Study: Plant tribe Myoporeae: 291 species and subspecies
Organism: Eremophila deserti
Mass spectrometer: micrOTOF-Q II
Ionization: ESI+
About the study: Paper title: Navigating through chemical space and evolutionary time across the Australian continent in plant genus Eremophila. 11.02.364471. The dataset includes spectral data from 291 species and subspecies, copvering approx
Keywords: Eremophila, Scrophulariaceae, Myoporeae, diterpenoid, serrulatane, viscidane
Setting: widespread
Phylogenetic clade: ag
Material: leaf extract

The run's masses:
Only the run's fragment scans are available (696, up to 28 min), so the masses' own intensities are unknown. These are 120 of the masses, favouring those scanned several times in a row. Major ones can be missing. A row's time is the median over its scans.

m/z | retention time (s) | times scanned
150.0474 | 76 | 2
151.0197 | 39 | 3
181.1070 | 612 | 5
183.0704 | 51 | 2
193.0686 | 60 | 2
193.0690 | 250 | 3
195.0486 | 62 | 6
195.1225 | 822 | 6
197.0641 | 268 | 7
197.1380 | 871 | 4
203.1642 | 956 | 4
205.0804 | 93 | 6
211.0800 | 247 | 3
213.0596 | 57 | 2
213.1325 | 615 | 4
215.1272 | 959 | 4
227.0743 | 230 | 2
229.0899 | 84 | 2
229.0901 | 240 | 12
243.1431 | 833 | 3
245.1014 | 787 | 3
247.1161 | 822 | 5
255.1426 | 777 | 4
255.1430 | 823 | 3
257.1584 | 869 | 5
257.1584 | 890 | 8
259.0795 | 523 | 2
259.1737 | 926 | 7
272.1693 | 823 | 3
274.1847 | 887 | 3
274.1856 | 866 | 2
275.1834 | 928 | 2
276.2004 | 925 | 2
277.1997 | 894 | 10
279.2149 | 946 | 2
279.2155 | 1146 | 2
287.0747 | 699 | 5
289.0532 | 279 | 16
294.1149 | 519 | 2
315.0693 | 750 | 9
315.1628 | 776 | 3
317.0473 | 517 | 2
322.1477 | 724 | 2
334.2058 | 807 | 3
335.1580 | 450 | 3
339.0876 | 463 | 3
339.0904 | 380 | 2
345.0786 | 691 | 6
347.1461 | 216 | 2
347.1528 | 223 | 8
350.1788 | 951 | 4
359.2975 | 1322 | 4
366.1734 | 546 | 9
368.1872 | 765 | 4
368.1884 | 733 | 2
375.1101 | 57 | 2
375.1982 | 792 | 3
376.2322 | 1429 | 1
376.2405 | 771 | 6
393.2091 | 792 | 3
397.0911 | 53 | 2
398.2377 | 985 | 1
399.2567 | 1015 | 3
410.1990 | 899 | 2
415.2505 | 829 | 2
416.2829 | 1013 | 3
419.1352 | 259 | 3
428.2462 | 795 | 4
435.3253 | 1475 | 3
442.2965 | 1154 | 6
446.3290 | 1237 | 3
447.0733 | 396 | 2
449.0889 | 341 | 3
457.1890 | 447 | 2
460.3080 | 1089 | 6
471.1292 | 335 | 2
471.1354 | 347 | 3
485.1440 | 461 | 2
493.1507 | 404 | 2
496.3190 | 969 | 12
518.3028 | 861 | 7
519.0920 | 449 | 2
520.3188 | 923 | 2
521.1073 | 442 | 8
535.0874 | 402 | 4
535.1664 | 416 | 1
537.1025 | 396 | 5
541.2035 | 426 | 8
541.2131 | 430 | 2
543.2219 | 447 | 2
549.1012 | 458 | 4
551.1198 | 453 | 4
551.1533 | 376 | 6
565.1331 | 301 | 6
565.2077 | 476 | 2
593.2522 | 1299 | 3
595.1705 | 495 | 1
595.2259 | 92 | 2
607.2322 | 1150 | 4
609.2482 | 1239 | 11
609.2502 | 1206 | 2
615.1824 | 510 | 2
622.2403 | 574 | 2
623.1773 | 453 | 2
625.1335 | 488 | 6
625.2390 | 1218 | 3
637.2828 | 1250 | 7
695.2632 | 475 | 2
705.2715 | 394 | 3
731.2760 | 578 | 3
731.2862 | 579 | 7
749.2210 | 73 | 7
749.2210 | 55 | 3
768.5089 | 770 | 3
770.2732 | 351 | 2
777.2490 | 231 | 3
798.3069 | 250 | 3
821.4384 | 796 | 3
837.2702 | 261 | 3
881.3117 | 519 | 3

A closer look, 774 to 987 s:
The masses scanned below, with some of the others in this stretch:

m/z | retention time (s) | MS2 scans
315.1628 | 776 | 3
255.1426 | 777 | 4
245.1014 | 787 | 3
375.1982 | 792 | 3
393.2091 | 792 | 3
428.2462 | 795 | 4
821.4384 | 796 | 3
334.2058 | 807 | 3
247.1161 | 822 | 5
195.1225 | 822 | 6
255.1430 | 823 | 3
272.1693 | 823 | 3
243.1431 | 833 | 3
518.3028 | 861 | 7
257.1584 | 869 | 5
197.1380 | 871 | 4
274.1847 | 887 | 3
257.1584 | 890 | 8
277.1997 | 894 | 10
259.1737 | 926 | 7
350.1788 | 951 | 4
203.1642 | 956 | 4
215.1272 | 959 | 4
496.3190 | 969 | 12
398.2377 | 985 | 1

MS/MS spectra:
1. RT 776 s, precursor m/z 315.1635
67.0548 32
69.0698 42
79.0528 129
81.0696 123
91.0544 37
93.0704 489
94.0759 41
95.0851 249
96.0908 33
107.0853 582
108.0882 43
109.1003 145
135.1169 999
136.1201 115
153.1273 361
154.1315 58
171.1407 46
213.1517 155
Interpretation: Best ion formula, uncertain: C13H23N4O5+. This spectrum alone may not be enough to confirm it.
Annotated peaks: 69.0698 C5H9+ | 79.0528 C6H7+ | 81.0696 C6H9+ | 93.0704 C7H9+ | 95.0851 C7H11+ | 107.0853 C8H11+ | 109.1003 C8H13+ | 135.1169 C10H15+ | 153.1273 C10H17O+

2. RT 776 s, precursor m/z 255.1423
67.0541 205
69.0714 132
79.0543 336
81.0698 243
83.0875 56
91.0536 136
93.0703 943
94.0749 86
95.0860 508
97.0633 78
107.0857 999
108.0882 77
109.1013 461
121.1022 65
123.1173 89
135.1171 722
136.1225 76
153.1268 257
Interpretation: Best ion formula, uncertain: C14H23O2S+. This spectrum alone may not be enough to confirm it.
Annotated peaks: 67.0541 C5H7+ | 69.0714 C5H9+ | 79.0543 C6H7+ | 81.0698 C6H9+ | 91.0536 C7H7+ | 93.0703 C7H9+ | 95.0860 C7H11+ | 97.0633 C6H9O+ | 107.0857 C8H11+ | 109.1013 C8H13+ | 121.1022 C9H13+ | 123.1173 C9H15+ | 135.1171 C10H15+ | 153.1268 C10H17O+

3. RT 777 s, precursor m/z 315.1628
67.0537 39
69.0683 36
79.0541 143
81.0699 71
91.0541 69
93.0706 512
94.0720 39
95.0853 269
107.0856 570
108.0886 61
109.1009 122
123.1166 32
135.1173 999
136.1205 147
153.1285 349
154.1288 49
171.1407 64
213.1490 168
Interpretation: Best ion formula, uncertain: C13H23N4O5+. This spectrum alone may not be enough to confirm it.
Annotated peaks: 79.0541 C6H7+ | 81.0699 C6H9+ | 91.0541 C7H7+ | 93.0706 C7H9+ | 95.0853 C7H11+ | 107.0856 C8H11+ | 109.1009 C8H13+ | 135.1173 C10H15+ | 153.1285 C10H17O+

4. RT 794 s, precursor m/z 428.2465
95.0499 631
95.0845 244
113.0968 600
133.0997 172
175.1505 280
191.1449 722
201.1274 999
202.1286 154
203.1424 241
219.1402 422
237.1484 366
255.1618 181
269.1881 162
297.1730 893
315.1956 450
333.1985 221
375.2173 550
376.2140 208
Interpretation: Best ion formula, uncertain: C18H38NO10+. This spectrum alone may not be enough to confirm it.
Annotated peaks: 95.0499 C6H7O+ | 95.0845 C7H11+ | 113.0968 C7H13O+ | 133.0997 C10H13+ | 191.1449 C13H19O+ | 201.1274 C14H17O+ | 203.1424 C14H19O+ | 219.1402 C14H19O2+

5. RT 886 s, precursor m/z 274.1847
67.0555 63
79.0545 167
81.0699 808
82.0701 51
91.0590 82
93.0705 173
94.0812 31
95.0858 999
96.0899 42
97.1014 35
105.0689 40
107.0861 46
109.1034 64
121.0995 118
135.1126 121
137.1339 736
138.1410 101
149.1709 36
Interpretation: Best ion formula, uncertain: C14H28NO2S+.
Annotated peaks: 67.0555 C5H7+ | 79.0545 C6H7+ | 81.0699 C6H9+ | 91.0590 C4H11S+ | 93.0705 C7H9+ | 95.0858 C7H11+ | 105.0689 C8H9+ | 107.0861 C8H11+ | 121.0995 C9H13+ | 137.1339 C10H17+

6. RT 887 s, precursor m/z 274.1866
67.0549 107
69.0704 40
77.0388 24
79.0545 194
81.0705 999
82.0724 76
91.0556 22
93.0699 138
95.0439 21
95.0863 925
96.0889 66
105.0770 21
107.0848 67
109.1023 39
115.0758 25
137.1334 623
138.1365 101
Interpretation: Best ion formula, uncertain: C14H28NO2S+.
Annotated peaks: 67.0549 C5H7+ | 69.0704 C5H9+ | 79.0545 C6H7+ | 81.0705 C6H9+ | 93.0699 C7H9+ | 95.0863 C7H11+ | 107.0848 C8H11+ | 137.1334 C10H17+

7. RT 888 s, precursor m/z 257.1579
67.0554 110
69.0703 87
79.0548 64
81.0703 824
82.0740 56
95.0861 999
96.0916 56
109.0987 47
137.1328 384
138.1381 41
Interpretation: Best ion formula, uncertain: C14H25O2S+. This ion alone may not settle the call.
Annotated peaks: 67.0554 C5H7+ | 69.0703 C5H9+ | 79.0548 C6H7+ | 81.0703 C6H9+ | 95.0861 C7H11+ | 137.1328 C10H17+

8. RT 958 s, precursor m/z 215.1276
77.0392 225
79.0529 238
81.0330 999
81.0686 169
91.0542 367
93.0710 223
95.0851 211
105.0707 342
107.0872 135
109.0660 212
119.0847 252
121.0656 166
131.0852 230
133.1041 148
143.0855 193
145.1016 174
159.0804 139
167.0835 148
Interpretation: Best ion formula, uncertain: C11H19O4+.
Annotated peaks: 77.0392 C6H5+ | 79.0529 C6H7+ | 81.0330 C5H5O+ | 81.0686 C6H9+ | 91.0542 C7H7+ | 93.0710 C7H9+ | 95.0851 C7H11+ | 105.0707 C8H9+ | 107.0872 C8H11+ | 109.0660 C7H9O+ | 119.0847 C9H11+ | 121.0656 C8H9O+ | 131.0852 C10H11+ | 143.0855 C11H11+

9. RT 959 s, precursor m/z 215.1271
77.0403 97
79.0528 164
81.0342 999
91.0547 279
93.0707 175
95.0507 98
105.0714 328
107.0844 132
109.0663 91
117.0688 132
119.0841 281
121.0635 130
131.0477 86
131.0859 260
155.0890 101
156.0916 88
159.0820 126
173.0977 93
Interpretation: Best ion formula, uncertain: C11H19O4+.
Annotated peaks: 77.0403 C6H5+ | 79.0528 C6H7+ | 81.0342 C5H5O+ | 91.0547 C7H7+ | 93.0707 C7H9+ | 95.0507 C6H7O+ | 105.0714 C8H9+ | 107.0844 C8H11+ | 109.0663 C7H9O+ | 117.0688 C9H9+ | 119.0841 C9H11+ | 121.0635 C8H9O+ | 131.0477 C9H7O+ | 131.0859 C10H11+

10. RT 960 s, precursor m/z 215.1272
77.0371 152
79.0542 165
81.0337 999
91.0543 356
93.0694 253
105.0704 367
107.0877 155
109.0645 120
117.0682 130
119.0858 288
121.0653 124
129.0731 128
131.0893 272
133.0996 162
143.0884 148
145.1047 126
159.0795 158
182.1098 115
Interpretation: Best ion formula, uncertain: C11H19O4+.
Annotated peaks: 77.0371 C6H5+ | 79.0542 C6H7+ | 81.0337 C5H5O+ | 91.0543 C7H7+ | 93.0694 C7H9+ | 105.0704 C8H9+ | 109.0645 C7H9O+ | 117.0682 C9H9+ | 119.0858 C9H11+ | 121.0653 C8H9O+ | 133.0996 C10H13+

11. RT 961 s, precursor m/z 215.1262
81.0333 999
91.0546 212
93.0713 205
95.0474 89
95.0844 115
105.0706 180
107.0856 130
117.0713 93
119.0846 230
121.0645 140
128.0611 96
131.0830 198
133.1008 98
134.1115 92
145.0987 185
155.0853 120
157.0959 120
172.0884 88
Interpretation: Best ion formula, uncertain: C11H19O4+.
Annotated peaks: 81.0333 C5H5O+ | 91.0546 C7H7+ | 93.0713 C7H9+ | 95.0474 C6H7O+ | 95.0844 C7H11+ | 105.0706 C8H9+ | 107.0856 C8H11+ | 117.0713 C9H9+ | 119.0846 C9H11+ | 121.0645 C8H9O+ | 133.1008 C10H13+

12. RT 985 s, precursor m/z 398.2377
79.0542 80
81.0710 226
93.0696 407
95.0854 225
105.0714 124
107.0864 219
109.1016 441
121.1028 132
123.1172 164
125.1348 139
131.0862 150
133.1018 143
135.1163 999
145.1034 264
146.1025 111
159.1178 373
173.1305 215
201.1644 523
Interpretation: Best ion formula, uncertain: C21H36NO4S+.
Annotated peaks: 79.0542 C6H7+ | 81.0710 C6H9+ | 93.0696 C7H9+ | 95.0854 C7H11+ | 107.0864 C8H11+ | 109.1016 C8H13+ | 121.1028 C9H13+ | 123.1172 C9H15+ | 131.0862 C10H11+ | 133.1018 C10H13+ | 135.1163 C10H15+ | 145.1034 C8H17S+ | 159.1178 C12H15+ | 173.1305 C13H17+ | 201.1644 C15H21+

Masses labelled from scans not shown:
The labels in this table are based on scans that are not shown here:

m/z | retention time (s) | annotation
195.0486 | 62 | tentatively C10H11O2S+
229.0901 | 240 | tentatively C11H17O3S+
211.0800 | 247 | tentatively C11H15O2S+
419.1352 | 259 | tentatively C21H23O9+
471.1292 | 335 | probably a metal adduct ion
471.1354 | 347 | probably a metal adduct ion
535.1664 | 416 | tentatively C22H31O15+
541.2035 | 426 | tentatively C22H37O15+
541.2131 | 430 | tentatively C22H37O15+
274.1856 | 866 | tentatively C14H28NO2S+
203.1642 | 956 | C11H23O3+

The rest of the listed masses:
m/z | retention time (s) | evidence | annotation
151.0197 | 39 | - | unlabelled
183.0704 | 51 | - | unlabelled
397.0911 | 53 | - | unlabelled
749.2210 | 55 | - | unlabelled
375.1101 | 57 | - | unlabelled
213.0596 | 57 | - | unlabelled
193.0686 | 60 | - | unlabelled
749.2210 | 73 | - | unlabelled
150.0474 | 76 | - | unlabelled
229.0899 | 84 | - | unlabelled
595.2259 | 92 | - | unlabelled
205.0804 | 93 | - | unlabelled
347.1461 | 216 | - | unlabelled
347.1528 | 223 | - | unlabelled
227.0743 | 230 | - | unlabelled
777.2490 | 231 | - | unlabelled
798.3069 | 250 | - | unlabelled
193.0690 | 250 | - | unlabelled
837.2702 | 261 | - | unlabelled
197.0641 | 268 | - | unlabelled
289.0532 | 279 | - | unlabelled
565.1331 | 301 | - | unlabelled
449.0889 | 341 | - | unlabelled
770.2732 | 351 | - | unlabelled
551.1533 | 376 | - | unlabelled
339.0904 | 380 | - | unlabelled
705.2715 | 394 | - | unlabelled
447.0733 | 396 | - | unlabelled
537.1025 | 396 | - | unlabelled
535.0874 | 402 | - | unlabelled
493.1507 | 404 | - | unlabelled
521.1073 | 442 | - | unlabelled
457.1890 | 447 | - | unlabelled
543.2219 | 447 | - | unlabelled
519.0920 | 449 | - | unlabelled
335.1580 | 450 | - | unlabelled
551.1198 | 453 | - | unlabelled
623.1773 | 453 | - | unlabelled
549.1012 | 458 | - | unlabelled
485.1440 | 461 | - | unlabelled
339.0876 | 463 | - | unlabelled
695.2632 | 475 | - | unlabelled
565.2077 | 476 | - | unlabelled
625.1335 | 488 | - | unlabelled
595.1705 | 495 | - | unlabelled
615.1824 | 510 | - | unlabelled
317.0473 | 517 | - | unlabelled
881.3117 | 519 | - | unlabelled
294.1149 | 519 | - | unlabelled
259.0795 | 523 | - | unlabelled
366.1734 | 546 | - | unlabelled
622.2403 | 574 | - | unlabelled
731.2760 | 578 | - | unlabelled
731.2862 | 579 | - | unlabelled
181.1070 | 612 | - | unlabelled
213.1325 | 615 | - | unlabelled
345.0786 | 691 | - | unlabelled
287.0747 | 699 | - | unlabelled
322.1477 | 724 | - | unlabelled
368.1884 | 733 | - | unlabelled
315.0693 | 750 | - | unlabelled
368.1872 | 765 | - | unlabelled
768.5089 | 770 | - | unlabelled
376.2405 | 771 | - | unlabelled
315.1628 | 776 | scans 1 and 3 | tentatively C13H23N4O5+
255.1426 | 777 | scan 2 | tentatively C14H23O2S+
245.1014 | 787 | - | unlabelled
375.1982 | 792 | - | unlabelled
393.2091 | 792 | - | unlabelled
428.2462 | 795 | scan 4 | tentatively C18H38NO10+
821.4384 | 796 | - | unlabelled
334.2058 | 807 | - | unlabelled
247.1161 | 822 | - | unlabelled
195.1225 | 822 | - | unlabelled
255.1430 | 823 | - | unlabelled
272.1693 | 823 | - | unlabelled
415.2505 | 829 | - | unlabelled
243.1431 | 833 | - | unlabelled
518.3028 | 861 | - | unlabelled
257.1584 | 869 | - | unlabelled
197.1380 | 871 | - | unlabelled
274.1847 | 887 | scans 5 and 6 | tentatively C14H28NO2S+
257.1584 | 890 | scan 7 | tentatively C14H25O2S+
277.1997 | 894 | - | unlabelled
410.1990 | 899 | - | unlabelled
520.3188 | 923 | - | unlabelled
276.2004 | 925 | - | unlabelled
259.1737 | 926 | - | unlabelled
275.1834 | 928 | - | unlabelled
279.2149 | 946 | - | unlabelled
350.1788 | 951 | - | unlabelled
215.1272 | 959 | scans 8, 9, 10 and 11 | tentatively C11H19O4+
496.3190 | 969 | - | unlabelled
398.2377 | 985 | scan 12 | tentatively C21H36NO4S+
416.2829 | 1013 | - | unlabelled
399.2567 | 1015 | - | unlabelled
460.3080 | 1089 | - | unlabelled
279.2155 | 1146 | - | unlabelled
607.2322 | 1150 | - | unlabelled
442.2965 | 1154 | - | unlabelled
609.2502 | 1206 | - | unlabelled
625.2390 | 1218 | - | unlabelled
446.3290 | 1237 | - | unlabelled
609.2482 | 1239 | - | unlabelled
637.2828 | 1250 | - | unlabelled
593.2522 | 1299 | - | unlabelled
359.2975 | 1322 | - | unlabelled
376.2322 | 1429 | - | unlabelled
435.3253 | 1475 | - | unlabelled